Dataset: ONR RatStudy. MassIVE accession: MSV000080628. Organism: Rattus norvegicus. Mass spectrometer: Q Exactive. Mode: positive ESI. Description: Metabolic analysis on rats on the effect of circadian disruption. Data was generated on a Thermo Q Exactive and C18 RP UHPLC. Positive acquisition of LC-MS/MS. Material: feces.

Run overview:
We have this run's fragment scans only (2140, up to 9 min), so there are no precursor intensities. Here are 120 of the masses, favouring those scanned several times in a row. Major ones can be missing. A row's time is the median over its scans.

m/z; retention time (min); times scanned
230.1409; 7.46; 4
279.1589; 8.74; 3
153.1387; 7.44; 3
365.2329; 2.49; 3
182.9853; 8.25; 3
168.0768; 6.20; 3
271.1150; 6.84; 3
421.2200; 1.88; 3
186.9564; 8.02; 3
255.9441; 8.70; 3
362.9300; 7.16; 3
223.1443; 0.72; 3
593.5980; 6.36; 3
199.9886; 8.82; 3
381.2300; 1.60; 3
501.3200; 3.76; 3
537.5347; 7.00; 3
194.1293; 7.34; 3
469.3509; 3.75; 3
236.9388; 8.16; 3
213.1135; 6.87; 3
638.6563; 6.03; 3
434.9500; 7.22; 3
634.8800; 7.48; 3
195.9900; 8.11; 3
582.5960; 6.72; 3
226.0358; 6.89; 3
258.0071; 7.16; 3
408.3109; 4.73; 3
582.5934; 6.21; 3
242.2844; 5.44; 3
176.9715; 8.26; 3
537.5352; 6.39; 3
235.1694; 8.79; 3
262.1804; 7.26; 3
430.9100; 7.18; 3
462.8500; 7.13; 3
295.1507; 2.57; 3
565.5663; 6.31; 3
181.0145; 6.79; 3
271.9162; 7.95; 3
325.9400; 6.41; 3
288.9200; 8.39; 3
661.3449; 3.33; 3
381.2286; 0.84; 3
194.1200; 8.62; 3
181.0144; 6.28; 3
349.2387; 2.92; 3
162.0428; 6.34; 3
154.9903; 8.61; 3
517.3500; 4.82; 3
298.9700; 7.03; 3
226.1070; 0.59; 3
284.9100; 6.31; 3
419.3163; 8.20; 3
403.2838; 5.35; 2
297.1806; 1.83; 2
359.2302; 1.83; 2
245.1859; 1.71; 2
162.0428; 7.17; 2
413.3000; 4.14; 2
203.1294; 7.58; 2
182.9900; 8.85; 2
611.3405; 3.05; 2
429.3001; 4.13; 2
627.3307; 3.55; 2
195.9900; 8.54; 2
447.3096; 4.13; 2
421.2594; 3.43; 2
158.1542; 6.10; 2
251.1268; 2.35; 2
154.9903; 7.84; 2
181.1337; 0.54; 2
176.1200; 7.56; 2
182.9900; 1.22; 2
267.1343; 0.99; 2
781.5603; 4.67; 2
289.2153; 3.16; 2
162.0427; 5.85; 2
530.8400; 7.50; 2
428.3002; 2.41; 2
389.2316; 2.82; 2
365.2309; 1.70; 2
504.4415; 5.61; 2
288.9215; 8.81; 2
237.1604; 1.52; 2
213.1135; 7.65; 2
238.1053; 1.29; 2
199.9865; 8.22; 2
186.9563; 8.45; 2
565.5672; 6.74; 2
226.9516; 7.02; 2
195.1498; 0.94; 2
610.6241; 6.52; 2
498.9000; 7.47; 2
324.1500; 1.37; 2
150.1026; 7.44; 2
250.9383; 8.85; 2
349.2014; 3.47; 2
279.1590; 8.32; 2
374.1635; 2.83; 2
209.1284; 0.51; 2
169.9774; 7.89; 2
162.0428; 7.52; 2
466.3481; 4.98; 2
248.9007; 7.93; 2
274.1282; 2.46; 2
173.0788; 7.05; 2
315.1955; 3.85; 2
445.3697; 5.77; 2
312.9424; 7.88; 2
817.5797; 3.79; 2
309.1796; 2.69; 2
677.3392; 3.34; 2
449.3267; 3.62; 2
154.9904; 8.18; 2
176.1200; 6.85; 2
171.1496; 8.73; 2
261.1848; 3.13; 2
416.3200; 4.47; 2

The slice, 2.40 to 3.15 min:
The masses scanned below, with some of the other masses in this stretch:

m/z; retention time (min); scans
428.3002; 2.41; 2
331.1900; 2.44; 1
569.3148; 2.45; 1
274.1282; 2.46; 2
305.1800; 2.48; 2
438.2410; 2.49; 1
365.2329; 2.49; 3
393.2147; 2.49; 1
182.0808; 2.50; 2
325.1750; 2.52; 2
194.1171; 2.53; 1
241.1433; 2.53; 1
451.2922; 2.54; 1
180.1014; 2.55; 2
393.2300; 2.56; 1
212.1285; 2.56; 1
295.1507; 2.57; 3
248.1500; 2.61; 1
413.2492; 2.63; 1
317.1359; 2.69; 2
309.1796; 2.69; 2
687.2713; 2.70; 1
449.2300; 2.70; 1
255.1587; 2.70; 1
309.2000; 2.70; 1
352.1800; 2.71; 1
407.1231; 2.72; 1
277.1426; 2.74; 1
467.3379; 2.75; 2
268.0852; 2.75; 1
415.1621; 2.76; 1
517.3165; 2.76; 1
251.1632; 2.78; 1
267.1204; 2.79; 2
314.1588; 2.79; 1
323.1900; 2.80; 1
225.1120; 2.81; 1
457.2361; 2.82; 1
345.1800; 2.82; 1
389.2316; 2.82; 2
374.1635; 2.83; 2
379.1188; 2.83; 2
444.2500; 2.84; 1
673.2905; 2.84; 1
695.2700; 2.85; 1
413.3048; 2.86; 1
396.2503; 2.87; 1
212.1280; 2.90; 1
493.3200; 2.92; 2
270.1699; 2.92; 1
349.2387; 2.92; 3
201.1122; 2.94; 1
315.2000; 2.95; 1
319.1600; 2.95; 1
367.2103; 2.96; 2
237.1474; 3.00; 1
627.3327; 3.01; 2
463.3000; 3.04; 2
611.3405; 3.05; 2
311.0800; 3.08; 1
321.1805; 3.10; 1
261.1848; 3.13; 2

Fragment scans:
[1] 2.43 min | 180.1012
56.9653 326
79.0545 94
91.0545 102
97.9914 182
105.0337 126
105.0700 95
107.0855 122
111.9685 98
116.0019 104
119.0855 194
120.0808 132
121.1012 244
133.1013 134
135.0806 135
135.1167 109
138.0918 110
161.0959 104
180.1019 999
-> Likely formula C10H13NO2 ([M+H]+, ion C10H14NO2+). (p = 0.72)

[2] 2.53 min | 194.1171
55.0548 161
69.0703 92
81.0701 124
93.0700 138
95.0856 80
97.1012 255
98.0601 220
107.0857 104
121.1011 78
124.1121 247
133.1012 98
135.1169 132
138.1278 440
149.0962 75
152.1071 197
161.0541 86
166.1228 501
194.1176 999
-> Best ion formula, uncertain: C11H16NO2+. (p = 0.74)

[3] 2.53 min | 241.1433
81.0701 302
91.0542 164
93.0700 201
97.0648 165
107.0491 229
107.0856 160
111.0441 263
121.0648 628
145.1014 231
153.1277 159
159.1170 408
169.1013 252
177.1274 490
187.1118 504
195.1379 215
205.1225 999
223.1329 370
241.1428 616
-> Assigned ions: 205.1225 C13H17O2+, 121.0648 C8H9O+. Likely formula C13H20O4 ([M+H]+, ion C13H21O4+). (p = 0.80)

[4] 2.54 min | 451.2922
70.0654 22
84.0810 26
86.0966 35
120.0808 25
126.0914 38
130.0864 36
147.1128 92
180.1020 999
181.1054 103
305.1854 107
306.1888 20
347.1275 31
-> Ranked ion formulas (unconfirmed): C23H39N4O5+, score 0.09.

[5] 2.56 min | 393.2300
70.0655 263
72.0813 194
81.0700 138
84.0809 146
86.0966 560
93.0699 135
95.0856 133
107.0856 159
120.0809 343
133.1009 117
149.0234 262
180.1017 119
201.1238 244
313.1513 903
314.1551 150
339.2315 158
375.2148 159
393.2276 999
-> Fragments with one fitting formula: 120.0809 C8H10N+, 107.0856 C8H11+, 86.0966 C5H12N+, 72.0813 C4H10N+, 70.0655 C4H8N+. Possible markers: 120.0809 (phenylalanine immonium), 86.0966 (leucine or isoleucine immonium), 70.0655 (proline immonium).

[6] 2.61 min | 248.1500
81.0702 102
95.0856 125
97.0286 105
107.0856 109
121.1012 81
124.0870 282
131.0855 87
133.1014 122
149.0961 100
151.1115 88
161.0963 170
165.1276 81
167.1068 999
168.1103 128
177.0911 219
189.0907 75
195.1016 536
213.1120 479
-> Fragments: 213.1120 C11H17O4+, 195.1016 C11H15O3+, 167.1068 C10H15O2+. Likely formula C11H18O5 ([M+NH4]+, ion C11H22NO5+). (p = 0.95)

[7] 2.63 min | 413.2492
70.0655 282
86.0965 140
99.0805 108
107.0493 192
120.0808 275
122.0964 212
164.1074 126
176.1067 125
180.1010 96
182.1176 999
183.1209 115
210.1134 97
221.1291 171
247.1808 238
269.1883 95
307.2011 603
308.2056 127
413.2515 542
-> Fragments with one fitting formula: 122.0964 C8H12N+, 120.0808 C8H10N+, 86.0965 C5H12N+, 70.0655 C4H8N+. Possible markers: 120.0808 (phenylalanine immonium), 70.0655 (proline immonium).

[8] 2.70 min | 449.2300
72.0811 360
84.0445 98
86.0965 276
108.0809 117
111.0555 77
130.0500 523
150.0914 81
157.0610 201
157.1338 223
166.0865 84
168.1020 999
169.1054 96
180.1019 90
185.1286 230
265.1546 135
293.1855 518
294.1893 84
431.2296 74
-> Ranked ion formulas (unconfirmed): C23H33N2O7+, score 0.11. Fragments with one fitting formula: 130.0500 C5H8NO3+, 108.0809 C7H10N+, 86.0965 C5H12N+, 84.0445 C4H6NO+, 72.0811 C4H10N+. Possible markers: 86.0965 (leucine or isoleucine immonium).

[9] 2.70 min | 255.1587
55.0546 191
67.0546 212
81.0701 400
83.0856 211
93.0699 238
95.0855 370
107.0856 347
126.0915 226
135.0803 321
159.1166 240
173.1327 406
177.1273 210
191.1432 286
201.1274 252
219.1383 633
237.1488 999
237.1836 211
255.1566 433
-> Likely formula C14H22O4 ([M+H]+, ion C14H23O4+). (p = 0.85)

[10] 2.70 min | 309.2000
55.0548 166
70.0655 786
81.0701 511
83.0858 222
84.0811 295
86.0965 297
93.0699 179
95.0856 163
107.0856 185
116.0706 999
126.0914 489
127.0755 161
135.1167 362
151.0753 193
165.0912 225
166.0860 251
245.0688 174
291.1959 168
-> Fragments with one fitting formula: 135.1167 C10H15+, 116.0706 C5H10NO2+, 86.0965 C5H12N+, 81.0701 C6H9+, 70.0655 C4H8N+. Possible markers: 86.0965 (leucine or isoleucine immonium), 70.0655 (proline immonium).

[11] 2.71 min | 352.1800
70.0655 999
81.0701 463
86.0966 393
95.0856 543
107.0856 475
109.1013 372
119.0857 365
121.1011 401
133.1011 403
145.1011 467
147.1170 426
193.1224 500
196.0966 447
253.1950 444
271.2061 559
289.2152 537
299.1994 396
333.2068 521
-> Fragments with one fitting formula: 145.1011 C11H13+, 107.0856 C8H11+, 95.0856 C7H11+, 81.0701 C6H9+, 70.0655 C4H8N+. Possible markers: 70.0655 (proline immonium).

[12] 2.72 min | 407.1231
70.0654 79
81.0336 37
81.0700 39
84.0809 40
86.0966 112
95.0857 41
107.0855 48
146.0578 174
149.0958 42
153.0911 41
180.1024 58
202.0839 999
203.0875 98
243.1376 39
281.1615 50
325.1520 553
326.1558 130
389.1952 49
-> Fragments with one fitting formula: 86.0966 C5H12N+, 70.0654 C4H8N+.

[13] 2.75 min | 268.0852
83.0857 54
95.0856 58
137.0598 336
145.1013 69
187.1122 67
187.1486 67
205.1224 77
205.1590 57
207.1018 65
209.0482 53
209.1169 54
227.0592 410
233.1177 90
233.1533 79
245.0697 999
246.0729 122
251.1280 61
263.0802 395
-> Likely metal adduct ion. (p = 0.55)

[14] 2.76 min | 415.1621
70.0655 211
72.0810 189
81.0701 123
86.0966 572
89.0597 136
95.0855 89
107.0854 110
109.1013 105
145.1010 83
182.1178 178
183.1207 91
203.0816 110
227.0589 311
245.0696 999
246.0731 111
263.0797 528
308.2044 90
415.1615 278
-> Ranked ion formulas (unconfirmed): C20H23N4O6+, score 0.12. Fragments with one fitting formula: 89.0597 C4H9O2+, 86.0966 C5H12N+, 81.0701 C6H9+, 72.0810 C4H10N+, 70.0655 C4H8N+. Possible markers: 86.0966 (leucine or isoleucine immonium), 70.0655 (proline immonium).

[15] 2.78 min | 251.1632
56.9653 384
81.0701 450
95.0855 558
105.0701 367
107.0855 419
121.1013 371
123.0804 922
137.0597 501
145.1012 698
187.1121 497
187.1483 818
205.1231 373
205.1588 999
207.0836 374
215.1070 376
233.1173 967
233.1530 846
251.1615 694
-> Assigned ions: 233.1530 C15H21O2+, 205.1588 C14H21O+, 187.1483 C14H19+, 145.1012 C11H13+, 123.0804 C8H11O+, 95.0855 C7H11+. Likely formula C15H22O3 ([M+H]+, ion C15H23O3+). (p = 0.92)

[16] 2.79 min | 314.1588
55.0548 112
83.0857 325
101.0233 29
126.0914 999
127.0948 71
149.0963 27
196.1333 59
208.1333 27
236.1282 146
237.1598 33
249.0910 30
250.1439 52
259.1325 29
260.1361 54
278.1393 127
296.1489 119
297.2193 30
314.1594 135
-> Composition C15H24NO6+; not identified further. (p = 0.97)

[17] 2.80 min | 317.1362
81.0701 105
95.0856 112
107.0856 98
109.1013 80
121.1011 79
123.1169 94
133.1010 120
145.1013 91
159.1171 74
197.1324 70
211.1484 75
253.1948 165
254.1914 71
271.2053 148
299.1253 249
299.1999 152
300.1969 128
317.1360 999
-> Mass differences fit H2O to 299.1253. Fragments with one fitting formula: 133.1010 C10H13+, 123.1169 C9H15+, 107.0856 C8H11+, 95.0856 C7H11+, 81.0701 C6H9+.

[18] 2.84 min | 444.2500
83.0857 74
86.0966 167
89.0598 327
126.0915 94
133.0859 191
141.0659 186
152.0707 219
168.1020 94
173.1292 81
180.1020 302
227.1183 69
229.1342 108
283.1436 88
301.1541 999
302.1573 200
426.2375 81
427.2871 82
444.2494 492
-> Composition C24H34N3O5+; not identified further. (p = 0.93)

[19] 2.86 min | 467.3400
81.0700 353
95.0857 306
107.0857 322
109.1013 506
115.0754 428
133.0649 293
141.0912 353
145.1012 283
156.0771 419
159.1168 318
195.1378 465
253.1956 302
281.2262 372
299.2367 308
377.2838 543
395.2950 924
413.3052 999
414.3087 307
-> Fragments with one fitting formula: 159.1168 C12H15+, 109.1013 C8H13+, 107.0857 C8H11+, 95.0857 C7H11+, 81.0700 C6H9+.

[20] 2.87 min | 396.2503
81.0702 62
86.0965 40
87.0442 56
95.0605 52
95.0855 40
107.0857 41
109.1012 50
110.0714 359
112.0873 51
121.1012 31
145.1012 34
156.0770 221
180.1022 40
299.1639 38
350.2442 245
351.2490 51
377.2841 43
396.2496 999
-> Likely formula C20H33N3O5 ([M+H]+, ion C20H34N3O5+). (p = 0.91). Likely class: Carboxylic acids and derivatives.
Chance of each structure for C20H33N3O5 [M+H]+:
- O=C(O)CCCCCCCCCCCCC(=O)NC(Cc1cnc[nH]1)C(=O)O (in silico), p=15%
- CCCCCCCCCCOC(=O)CCC(=O)NC(Cc1cnc[nH]1)C(=O)O (in silico), p=3%
- none of these, p=82%

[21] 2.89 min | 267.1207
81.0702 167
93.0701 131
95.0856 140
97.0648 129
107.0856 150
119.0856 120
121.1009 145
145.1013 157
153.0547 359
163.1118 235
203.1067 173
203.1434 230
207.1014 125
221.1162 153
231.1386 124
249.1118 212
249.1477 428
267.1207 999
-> Best ion formula, uncertain: C14H19O5+. Another ion of the same compound would help confirm this. (p = 0.66)

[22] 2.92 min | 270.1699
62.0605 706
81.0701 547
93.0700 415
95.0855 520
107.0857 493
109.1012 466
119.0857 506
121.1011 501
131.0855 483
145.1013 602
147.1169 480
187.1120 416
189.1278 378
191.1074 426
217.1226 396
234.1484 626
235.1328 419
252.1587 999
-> Fragments: 252.1587 C14H22NO3+, 234.1484 C14H20NO2+, 62.0605 C2H8NO+. Composition C14H24NO4+; not identified further. (p = 0.99)

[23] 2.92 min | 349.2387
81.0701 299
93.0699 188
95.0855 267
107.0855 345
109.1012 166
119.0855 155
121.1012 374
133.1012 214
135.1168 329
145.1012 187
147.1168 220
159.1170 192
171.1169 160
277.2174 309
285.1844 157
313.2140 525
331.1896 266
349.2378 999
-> Likely formula C21H32O4 ([M+H]+, ion C21H33O4+). (p = 0.82).
Chance of each structure for C21H32O4 [M+H]+:
- Alfadolone, CC12CC(=O)C3C(CCC4CC(O)CCC43C)C1CCC2C(=O)CO, p=18%
- CC1(O)OC2OC3CC24C(CCC14)C1CCC2CC(O)CCC2(C)C31, p=5%
- CC1CC2C3CCC4CC(O)CCC4(C)C3C(=O)CC2(C)C1C(=O)O, p=5%
- CC(=O)C1(O)CCC2C3CCC4CC(O)CCC4(C)C3C(=O)CC21C, p=5%
- CC12CC(=O)C3C(CCC4CC(O)CCC43C)C1CCC2CC(=O)O, p=4%
- none of these, p=63%

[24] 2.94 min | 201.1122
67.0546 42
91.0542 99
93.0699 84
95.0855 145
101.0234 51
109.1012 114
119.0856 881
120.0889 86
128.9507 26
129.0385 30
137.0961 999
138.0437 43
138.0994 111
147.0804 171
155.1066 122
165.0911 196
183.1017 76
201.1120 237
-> Fragments: 165.0911 C10H13O2+, 147.0804 C10H11O+, 137.0961 C9H13O+, 119.0856 C9H11+. Composition C10H17O4+; not identified further. (p = 1.00)

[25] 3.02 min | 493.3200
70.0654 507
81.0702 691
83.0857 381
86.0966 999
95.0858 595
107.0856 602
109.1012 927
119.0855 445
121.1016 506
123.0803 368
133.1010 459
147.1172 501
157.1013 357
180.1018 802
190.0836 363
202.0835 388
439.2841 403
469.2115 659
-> Fragments with one fitting formula: 109.1012 C8H13+, 107.0856 C8H11+, 95.0858 C7H11+, 86.0966 C5H12N+, 81.0702 C6H9+. Possible markers: 86.0966 (leucine or isoleucine immonium).

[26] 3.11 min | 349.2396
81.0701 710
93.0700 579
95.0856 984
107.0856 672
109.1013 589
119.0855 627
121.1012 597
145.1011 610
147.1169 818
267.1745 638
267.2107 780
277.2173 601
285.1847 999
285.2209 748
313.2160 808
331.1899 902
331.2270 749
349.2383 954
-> Assigned product ions: 285.1847 C19H25O2+, 147.1169 C11H15+, 95.0856 C7H11+. [M+H]+ of C21H32O4; a weak lead is Alfadolone, CC12CC(=O)C3C(CCC4CC(O)CCC43C)C1CCC2C(=O)CO or something close to it. (p = 0.63).
Chance of each structure:
- Alfadolone, CC12CC(=O)C3C(CCC4CC(O)CCC43C)C1CCC2C(=O)CO as [M+H]+, p=45%
- CC(=O)C1CCC2C3CCC4CC(O)C(O)CC4(C)C3C(=O)CC12C as [M+H]+, p=7%
- CC(=O)C1(O)CCC2C3CCC4CC(O)CCC4(C)C3C(=O)CC21C as [M+H]+, p=6%
- CC12CCC(O)CC1CCC1C2C(O)CC2(C)C1CCC2(O)C(=O)CO as [M+H-H2O]+, p=6%
- none of these, p=36%

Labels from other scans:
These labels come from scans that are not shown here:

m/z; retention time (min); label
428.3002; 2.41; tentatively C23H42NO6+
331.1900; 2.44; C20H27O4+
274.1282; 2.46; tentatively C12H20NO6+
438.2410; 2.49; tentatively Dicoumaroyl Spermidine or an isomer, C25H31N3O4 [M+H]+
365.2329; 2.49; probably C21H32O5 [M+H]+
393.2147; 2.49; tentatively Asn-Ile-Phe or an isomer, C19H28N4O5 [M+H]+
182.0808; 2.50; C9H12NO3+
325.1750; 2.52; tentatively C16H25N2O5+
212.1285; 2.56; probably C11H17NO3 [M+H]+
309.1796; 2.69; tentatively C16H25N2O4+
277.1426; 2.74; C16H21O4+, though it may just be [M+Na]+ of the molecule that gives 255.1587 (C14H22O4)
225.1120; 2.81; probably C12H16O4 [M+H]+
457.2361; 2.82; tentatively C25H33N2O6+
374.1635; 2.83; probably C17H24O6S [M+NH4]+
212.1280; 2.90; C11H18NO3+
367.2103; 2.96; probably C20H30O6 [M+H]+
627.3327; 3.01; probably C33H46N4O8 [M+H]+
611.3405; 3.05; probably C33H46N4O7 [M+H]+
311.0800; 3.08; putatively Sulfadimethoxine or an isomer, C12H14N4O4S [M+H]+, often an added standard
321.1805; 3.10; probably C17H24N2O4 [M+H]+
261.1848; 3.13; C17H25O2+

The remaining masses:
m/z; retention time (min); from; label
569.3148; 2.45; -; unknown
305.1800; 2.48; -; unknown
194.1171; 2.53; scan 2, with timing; probably [M+H-H2O]+ of the molecule that gives 212.1285 (C11H17NO3)
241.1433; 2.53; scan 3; probably C13H20O4 [M+H]+
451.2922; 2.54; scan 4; unknown
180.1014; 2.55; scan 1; probably C10H13NO2 [M+H]+
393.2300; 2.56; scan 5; unknown
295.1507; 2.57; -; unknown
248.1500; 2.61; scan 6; probably C11H18O5 [M+NH4]+
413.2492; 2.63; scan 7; unknown
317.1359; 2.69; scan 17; unknown
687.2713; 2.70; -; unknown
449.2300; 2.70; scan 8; unknown
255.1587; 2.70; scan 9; probably C14H22O4 [M+H]+
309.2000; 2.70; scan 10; unknown
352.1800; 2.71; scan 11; unknown
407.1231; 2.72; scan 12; unknown
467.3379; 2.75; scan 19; unknown
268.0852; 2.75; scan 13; probably a metal adduct ion
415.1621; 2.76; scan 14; unknown
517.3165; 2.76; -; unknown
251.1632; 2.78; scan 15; probably C15H22O3 [M+H]+
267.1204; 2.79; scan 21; tentatively C14H19O5+
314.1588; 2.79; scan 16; C15H24NO6+
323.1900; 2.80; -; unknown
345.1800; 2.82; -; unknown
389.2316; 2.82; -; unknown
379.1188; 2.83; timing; probably [M+Na]+ of the molecule that gives 374.1635 (C17H24O6S)
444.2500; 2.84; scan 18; C24H34N3O5+
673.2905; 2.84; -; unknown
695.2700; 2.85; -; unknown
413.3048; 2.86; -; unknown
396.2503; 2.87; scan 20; probably C20H33N3O5 [M+H]+
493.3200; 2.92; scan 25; unknown
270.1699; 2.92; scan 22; C14H24NO4+
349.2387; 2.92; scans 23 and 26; tentatively Alfadolone or an isomer, C21H32O4 [M+H]+
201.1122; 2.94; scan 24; C10H17O4+
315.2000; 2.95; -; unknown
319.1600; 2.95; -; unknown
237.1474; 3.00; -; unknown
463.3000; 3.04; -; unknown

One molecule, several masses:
- At 2.56 min, 2 masses probably come from one molecule, C11H17NO3: 212.1285 [M+H]+ and 194.1171 [M+H-H2O]+.
- At 2.83 min, 2 masses probably come from one molecule, C17H24O6S: 374.1635 [M+NH4]+ and 379.1188 [M+Na]+.